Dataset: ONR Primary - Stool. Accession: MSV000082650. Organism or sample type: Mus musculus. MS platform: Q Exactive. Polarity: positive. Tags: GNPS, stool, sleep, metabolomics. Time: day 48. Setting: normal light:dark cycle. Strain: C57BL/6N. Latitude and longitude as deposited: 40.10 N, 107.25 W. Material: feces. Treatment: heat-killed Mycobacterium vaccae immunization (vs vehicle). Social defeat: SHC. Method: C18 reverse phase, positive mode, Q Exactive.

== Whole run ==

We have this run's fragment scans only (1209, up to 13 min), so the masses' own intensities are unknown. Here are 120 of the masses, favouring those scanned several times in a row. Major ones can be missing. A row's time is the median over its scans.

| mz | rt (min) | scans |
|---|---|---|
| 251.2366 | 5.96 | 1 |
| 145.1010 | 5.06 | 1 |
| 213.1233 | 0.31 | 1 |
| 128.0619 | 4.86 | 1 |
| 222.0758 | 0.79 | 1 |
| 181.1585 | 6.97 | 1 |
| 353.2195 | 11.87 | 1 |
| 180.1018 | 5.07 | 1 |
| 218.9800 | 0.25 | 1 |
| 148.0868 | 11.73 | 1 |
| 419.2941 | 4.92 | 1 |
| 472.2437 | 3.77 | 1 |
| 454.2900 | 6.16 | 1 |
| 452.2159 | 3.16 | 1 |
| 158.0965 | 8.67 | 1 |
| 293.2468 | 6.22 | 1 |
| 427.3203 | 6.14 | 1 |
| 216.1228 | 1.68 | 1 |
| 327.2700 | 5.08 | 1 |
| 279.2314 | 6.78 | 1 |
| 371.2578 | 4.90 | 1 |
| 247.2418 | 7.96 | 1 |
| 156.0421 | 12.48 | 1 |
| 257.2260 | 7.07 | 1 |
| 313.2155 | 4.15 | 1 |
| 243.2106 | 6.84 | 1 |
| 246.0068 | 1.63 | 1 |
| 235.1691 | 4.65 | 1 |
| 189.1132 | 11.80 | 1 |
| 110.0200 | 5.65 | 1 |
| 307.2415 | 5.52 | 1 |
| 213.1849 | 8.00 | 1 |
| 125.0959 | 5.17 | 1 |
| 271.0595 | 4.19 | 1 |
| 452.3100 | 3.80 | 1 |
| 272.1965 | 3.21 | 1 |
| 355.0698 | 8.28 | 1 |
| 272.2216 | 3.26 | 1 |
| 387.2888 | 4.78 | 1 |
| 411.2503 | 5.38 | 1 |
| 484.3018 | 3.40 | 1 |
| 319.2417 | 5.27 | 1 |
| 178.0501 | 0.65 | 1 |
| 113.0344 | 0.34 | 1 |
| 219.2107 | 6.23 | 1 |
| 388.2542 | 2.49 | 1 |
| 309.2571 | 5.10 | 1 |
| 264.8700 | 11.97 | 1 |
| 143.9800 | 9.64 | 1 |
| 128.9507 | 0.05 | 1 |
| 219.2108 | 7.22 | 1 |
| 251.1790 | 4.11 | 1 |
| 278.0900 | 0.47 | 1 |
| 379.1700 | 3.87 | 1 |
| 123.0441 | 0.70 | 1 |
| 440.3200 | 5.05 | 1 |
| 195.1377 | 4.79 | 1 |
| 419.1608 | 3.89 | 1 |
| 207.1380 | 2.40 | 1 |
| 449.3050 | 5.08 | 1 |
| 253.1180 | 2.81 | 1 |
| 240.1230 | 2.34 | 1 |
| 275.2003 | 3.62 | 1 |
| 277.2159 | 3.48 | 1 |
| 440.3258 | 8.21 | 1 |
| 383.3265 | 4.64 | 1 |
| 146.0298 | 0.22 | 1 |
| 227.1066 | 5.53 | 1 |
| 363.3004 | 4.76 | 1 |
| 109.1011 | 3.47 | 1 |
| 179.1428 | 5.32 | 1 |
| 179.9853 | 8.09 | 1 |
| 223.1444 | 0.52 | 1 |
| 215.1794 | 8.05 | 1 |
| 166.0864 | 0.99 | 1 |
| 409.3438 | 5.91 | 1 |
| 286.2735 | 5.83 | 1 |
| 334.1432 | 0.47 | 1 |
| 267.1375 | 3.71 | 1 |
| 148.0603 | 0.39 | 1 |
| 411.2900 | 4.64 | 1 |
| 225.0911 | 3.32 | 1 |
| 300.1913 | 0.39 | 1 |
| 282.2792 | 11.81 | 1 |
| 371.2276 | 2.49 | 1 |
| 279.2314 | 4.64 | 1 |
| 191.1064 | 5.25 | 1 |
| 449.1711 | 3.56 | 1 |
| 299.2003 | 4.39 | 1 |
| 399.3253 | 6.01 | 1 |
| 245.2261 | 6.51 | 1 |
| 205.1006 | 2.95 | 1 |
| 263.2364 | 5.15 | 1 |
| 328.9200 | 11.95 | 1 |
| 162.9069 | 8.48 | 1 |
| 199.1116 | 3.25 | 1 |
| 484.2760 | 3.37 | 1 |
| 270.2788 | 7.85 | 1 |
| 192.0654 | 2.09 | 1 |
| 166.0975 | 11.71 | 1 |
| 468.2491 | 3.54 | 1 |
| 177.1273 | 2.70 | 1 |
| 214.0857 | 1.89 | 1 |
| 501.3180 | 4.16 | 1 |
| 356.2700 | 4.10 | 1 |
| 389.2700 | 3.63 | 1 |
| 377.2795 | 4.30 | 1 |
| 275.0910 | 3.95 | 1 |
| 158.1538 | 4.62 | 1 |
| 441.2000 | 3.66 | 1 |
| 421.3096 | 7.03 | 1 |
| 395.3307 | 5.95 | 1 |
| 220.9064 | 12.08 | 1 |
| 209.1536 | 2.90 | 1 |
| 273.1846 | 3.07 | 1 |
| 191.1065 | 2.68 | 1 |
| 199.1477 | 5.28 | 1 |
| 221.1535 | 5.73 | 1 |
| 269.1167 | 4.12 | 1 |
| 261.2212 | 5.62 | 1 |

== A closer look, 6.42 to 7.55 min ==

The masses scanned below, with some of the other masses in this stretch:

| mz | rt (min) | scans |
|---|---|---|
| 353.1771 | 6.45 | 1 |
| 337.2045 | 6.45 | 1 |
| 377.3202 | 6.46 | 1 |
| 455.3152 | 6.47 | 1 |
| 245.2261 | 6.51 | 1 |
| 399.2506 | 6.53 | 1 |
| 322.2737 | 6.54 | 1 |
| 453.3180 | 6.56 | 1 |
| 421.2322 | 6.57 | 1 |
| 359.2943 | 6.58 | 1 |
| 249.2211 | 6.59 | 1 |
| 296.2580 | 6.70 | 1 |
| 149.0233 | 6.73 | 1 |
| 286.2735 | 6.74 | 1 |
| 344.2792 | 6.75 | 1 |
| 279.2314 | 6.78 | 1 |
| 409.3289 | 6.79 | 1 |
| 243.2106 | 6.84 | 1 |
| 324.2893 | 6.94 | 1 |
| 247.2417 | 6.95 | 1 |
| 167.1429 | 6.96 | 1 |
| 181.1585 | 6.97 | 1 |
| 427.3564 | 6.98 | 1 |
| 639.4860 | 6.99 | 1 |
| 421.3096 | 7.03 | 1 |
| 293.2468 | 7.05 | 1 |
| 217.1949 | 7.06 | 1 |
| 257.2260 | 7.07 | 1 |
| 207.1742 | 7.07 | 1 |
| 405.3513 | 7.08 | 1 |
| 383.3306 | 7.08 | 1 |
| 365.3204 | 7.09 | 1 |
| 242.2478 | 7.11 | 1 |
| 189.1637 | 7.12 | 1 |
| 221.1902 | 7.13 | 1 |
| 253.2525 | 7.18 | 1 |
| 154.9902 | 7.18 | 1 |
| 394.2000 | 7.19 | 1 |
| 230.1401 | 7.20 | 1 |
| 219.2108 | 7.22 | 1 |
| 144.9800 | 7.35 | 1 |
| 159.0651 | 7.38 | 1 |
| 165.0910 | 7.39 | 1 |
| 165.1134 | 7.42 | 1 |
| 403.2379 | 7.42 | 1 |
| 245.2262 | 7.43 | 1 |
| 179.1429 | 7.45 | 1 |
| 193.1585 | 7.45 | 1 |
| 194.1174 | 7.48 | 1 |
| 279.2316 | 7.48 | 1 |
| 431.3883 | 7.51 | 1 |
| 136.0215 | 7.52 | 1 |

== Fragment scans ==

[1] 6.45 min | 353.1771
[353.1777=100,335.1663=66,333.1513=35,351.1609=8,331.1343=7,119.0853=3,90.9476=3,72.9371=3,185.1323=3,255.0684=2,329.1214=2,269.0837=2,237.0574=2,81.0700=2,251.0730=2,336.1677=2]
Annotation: Likely formula C20H21FN4O ([M+H]+, ion C20H22FN4O+). This scan alone may not settle the call. (p = 0.72).
Peaks: 353.1777 C20H22FN4O+ precursor; 335.1663 C20H20FN4+ (H2O lost); 119.0853 C9H11+

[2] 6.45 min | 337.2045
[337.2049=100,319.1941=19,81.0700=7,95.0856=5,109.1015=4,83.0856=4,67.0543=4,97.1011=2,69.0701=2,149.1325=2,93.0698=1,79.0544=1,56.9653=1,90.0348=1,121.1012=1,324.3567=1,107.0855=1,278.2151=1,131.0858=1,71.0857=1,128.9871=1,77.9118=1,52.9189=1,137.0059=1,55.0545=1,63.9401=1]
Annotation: Mass differences fit H2O to 319.1941. Tentative formulas, best first: C17H29N4OS+, score 0.54. If right, neutral C17H28N4OS, [M+H]+. Assuming C17H29N4OS+: fragments: 319.1941 C17H27N4S+, 149.1325 C11H17+, 137.0059 C7H5OS+, 131.0858 C10H11+, 121.1012 C9H13+, 109.1015 C8H13+, 107.0855 C8H11+, 97.1011 C7H13+, 95.0856 C7H11+, 93.0698 C7H9+, 90.0348 C6H4N+, 83.0856 C6H11+, 81.0700 C6H9+, 79.0544 C6H7+, 71.0857 C5H11+, 69.0701 C5H9+, 67.0543 C5H7+, 55.0545 C4H7+.

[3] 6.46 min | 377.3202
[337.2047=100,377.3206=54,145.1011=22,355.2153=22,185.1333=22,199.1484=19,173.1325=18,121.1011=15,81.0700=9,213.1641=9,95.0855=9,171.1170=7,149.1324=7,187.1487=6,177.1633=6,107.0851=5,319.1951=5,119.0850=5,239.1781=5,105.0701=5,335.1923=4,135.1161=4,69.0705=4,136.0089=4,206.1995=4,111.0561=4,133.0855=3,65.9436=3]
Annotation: Tentative composition C28H41+. This scan alone may not settle the call.

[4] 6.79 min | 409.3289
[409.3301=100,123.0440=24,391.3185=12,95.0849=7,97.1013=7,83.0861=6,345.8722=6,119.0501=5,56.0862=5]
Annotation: Mass differences fit H2O to 391.3185. Fragments with one fitting formula: 123.0440 C7H7O2+, 97.1013 C7H13+, 83.0861 C6H11+. Tentative formulas, best first: C23H46NaO4+, score 0.11.

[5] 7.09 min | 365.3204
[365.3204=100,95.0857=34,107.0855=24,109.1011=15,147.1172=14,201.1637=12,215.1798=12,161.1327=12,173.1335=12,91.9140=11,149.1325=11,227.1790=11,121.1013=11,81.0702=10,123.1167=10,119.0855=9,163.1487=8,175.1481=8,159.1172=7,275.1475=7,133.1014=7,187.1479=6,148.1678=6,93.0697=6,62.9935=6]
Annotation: Tentative composition C27H41+. (p = 0.78).
Peaks: 365.3204 C27H41+ precursor; 227.1790 C17H23+; 215.1798 C16H23+; 201.1637 C15H21+; 187.1479 C14H19+; 175.1481 C13H19+; 173.1335 C13H17+; 163.1487 C12H19+; 161.1327 C12H17+; 159.1172 C12H15+; 149.1325 C11H17+; 147.1172 C11H15+; 133.1014 C10H13+; 123.1167 C9H15+; 121.1013 C9H13+; 119.0855 C9H11+; 109.1011 C8H13+; 107.0855 C8H11+; 95.0857 C7H11+; 93.0697 C7H9+; 81.0702 C6H9+

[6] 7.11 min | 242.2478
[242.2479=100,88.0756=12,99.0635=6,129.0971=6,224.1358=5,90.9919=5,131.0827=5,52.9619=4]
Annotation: Tentative composition C15H32NO+.

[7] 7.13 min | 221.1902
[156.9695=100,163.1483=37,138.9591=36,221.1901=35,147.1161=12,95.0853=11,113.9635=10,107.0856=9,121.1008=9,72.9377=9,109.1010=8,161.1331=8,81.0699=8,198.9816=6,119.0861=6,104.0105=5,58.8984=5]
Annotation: Likely formula C15H24O ([M+H]+, ion C15H25O+). Some main peaks are unassigned, so the spectrum may be mixed.

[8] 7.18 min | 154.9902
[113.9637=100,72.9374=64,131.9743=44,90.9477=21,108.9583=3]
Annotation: Likely inorganic or metal-containing ion. (p = 0.80)

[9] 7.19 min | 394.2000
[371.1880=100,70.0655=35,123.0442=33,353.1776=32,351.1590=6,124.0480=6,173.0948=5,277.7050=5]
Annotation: Fragments with one fitting formula: 123.0442 C7H7O2+, 70.0655 C4H8N+.

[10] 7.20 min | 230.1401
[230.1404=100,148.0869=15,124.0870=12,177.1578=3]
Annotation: Ion formula C12H16N5+; adduct and structure open. This scan alone may not settle the call. (p = 0.94).
Peaks: 230.1404 C12H16N5+ precursor; 148.0869 C8H10N3+ (C4H6N2 lost); 124.0870 C6H10N3+

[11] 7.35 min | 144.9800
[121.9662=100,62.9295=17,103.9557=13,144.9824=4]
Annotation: Likely inorganic or metal-containing ion. This scan alone may not settle the call. (p = 0.78)

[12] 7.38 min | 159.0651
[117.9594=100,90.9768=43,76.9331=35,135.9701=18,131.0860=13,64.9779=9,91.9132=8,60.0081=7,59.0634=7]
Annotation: Likely inorganic or metal-containing ion. This scan alone may not settle the call. (p = 0.78)

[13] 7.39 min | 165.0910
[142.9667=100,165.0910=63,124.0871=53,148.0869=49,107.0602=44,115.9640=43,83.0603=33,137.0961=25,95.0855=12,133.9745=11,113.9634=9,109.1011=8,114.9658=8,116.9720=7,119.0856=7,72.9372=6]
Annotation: Ion formula C10H13O2+; adduct and structure open.

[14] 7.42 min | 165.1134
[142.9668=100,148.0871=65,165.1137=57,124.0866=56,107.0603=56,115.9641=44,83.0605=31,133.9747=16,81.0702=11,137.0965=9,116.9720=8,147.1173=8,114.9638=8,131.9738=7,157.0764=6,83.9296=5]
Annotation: Tentative composition C8H13N4+. (p = 0.80).
Peaks: 165.1137 C8H13N4+ precursor; 148.0871 C8H10N3+ (NH3 lost); 124.0866 C6H10N3+ (C2H3N lost); 107.0603 C6H7N2+ (C2H6N2 lost); 83.0605 C4H7N2+ (C4H6N2 lost); 81.0702 C6H9+ (C2H4N4 lost)

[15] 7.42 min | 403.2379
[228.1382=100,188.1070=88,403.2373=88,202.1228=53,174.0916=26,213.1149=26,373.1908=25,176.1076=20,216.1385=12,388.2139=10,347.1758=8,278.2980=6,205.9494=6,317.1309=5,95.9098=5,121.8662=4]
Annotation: Tentative composition C26H31N2O2+. (p = 0.88).
Peaks: 403.2373 C26H31N2O2+ precursor; 373.1908 C24H25N2O2+ (C2H6 lost); 347.1758 C22H23N2O2+ (C4H8 lost); 228.1382 C15H18NO+; 216.1385 C14H18NO+; 213.1149 C14H15NO+•; 202.1228 C13H16NO+; 188.1070 C12H14NO+; 176.1076 C11H14NO+; 174.0916 C11H12NO+

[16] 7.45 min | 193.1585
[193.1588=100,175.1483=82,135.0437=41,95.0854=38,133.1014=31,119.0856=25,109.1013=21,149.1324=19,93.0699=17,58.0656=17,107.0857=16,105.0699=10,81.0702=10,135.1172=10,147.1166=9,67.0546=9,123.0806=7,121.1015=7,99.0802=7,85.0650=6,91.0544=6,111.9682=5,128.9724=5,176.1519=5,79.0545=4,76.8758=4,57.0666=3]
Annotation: Likely formula C13H20O ([M+H]+, ion C13H21O+). (p = 0.80).
Peaks: 193.1588 C13H21O+ precursor; 175.1483 C13H19+ (H2O lost); 149.1324 C11H17+ (C2H4O lost); 147.1166 C11H15+ (C2H6O lost); 135.1172 C10H15+ (C3H6O lost); 133.1014 C10H13+ (C3H8O lost); 123.0806 C8H11O+ (C5H10 lost); 121.1015 C9H13+ (C4H8O lost); 119.0856 C9H11+ (C4H10O lost); 109.1013 C8H13+ (C5H8O lost); 107.0857 C8H11+ (C5H10O lost); 105.0699 C8H9+ (C5H12O lost); 99.0802 C6H11O+ (C7H10 lost); 95.0854 C7H11+ (C6H10O lost); 93.0699 C7H9+; 91.0544 C7H7+; 85.0650 C5H9O+; 81.0702 C6H9+; 79.0545 C6H7+; 67.0546 C5H7+

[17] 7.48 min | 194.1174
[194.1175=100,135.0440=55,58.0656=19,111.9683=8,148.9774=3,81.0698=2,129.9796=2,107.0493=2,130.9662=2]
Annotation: Tentatively (4-carboxyphenyl)methyl-trimethylazanium, C[N+](C)(C)Cc1ccc(C(=O)O)cc1 (C11H16NO2, [M]+). (p = 0.57).
Peaks: 194.1175 C11H16NO2+ precursor; 135.0440 C8H7O2+ (C3H9N lost); 81.0698 C6H9+; 58.0656 C3H8N+
Candidates for C11H16NO2 [M]+, with the chance of each: (4-carboxyphenyl)methyl-trimethylazanium, C[N+](C)(C)Cc1ccc(C(=O)O)cc1 57%; (3-carboxyphenyl)methyl-trimethylazanium, C[N+](C)(C)Cc1cccc(C(=O)O)c1 6%; other 37%

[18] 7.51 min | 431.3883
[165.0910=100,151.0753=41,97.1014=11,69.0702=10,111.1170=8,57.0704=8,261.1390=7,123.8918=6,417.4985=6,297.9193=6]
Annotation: Tentatively alpha-Tocopherol, Cc1c(C)c2c(c(C)c1O)CCC(C)(CCCC(C)CCCC(C)CCCC(C)C)O2 or a related isomer (C29H50O2, [M+H]+). (p = 0.60).
Peaks: 165.0910 C10H13O2+; 151.0753 C9H11O2+; 111.1170 C8H15+; 97.1014 C7H13+; 69.0702 C5H9+; 57.0704 C4H9+

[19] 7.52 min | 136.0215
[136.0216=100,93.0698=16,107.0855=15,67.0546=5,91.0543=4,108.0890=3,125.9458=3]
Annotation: Likely inorganic or metal-containing ion. This scan alone may not settle the call. (p = 0.77)

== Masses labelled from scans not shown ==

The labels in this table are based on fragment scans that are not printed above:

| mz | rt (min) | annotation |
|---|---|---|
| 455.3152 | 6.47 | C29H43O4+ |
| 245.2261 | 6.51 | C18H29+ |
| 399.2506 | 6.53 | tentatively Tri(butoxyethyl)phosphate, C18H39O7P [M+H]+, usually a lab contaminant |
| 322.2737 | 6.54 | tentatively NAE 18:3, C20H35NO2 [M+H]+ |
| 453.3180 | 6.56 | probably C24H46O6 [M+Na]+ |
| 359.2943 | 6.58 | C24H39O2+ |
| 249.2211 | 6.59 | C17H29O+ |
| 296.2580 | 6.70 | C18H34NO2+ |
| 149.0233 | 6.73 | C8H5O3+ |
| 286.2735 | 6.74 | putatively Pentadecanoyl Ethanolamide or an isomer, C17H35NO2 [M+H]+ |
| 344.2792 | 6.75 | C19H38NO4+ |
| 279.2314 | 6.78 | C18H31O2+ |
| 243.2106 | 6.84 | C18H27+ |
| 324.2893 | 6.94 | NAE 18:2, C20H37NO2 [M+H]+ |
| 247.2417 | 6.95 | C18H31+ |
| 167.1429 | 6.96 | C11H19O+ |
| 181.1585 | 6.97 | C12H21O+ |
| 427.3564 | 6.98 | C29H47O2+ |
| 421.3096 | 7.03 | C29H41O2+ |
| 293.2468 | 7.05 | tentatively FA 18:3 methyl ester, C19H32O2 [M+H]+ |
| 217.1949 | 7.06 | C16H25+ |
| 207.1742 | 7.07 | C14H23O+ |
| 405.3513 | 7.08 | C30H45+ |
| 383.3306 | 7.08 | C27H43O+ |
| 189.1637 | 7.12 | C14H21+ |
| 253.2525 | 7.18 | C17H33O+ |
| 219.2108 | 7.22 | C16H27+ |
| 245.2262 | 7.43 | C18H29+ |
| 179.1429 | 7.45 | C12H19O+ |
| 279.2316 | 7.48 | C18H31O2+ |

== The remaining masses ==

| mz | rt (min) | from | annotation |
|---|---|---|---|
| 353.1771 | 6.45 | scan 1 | probably C20H21FN4O [M+H]+ |
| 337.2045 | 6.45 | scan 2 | unlabelled |
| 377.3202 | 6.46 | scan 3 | tentatively C28H41+ |
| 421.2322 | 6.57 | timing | probably [M+Na]+ of the molecule that gives 399.2506 (tentatively Tri(butoxyethyl)phosphate), usually a lab contaminant |
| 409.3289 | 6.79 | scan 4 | unlabelled |
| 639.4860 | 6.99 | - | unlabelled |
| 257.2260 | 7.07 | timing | probably [M+H-2H2O]+ of the molecule that gives 293.2468 (tentatively FA 18:3 methyl ester) |
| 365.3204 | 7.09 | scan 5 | tentatively C27H41+ |
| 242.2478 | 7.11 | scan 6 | tentatively C15H32NO+ |
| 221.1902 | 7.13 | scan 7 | probably C15H24O [M+H]+ (the spectrum may be mixed) |
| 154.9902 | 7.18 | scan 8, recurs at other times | probably an inorganic or metal-containing ion (perhaps background, or a peak's tail) |
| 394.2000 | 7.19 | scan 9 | unlabelled |
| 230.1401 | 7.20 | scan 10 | probably C12H16N5+ |
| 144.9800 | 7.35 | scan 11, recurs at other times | probably an inorganic or metal-containing ion (perhaps background, or a peak's tail) |
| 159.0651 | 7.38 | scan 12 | probably an inorganic or metal-containing ion |
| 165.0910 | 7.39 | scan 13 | probably C10H13O2+ |
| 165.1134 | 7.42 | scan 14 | tentatively C8H13N4+ |
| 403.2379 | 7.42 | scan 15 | tentatively C26H31N2O2+ |
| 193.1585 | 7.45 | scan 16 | probably C13H20O [M+H]+ |
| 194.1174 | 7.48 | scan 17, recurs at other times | tentatively (4-carboxyphenyl)methyl-trimethylazanium, C11H16NO2 [M]+, usually a lab contaminant (perhaps background, or a peak's tail) |
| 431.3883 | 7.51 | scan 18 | tentatively alpha-Tocopherol or an isomer, C29H50O2 [M+H]+ |
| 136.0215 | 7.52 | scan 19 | probably an inorganic or metal-containing ion |

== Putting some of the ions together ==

- At 6.53 min, 2 masses probably come from one molecule, tentatively Tri(butoxyethyl)phosphate (C18H39O7P), usually a lab contaminant: 399.2506 [M+H]+ and 421.2322 [M+Na]+.
- At 7.05 min, 2 masses probably come from one molecule, tentatively FA 18:3 methyl ester (C19H32O2): 293.2468 [M+H]+ and 257.2260 [M+H-2H2O]+.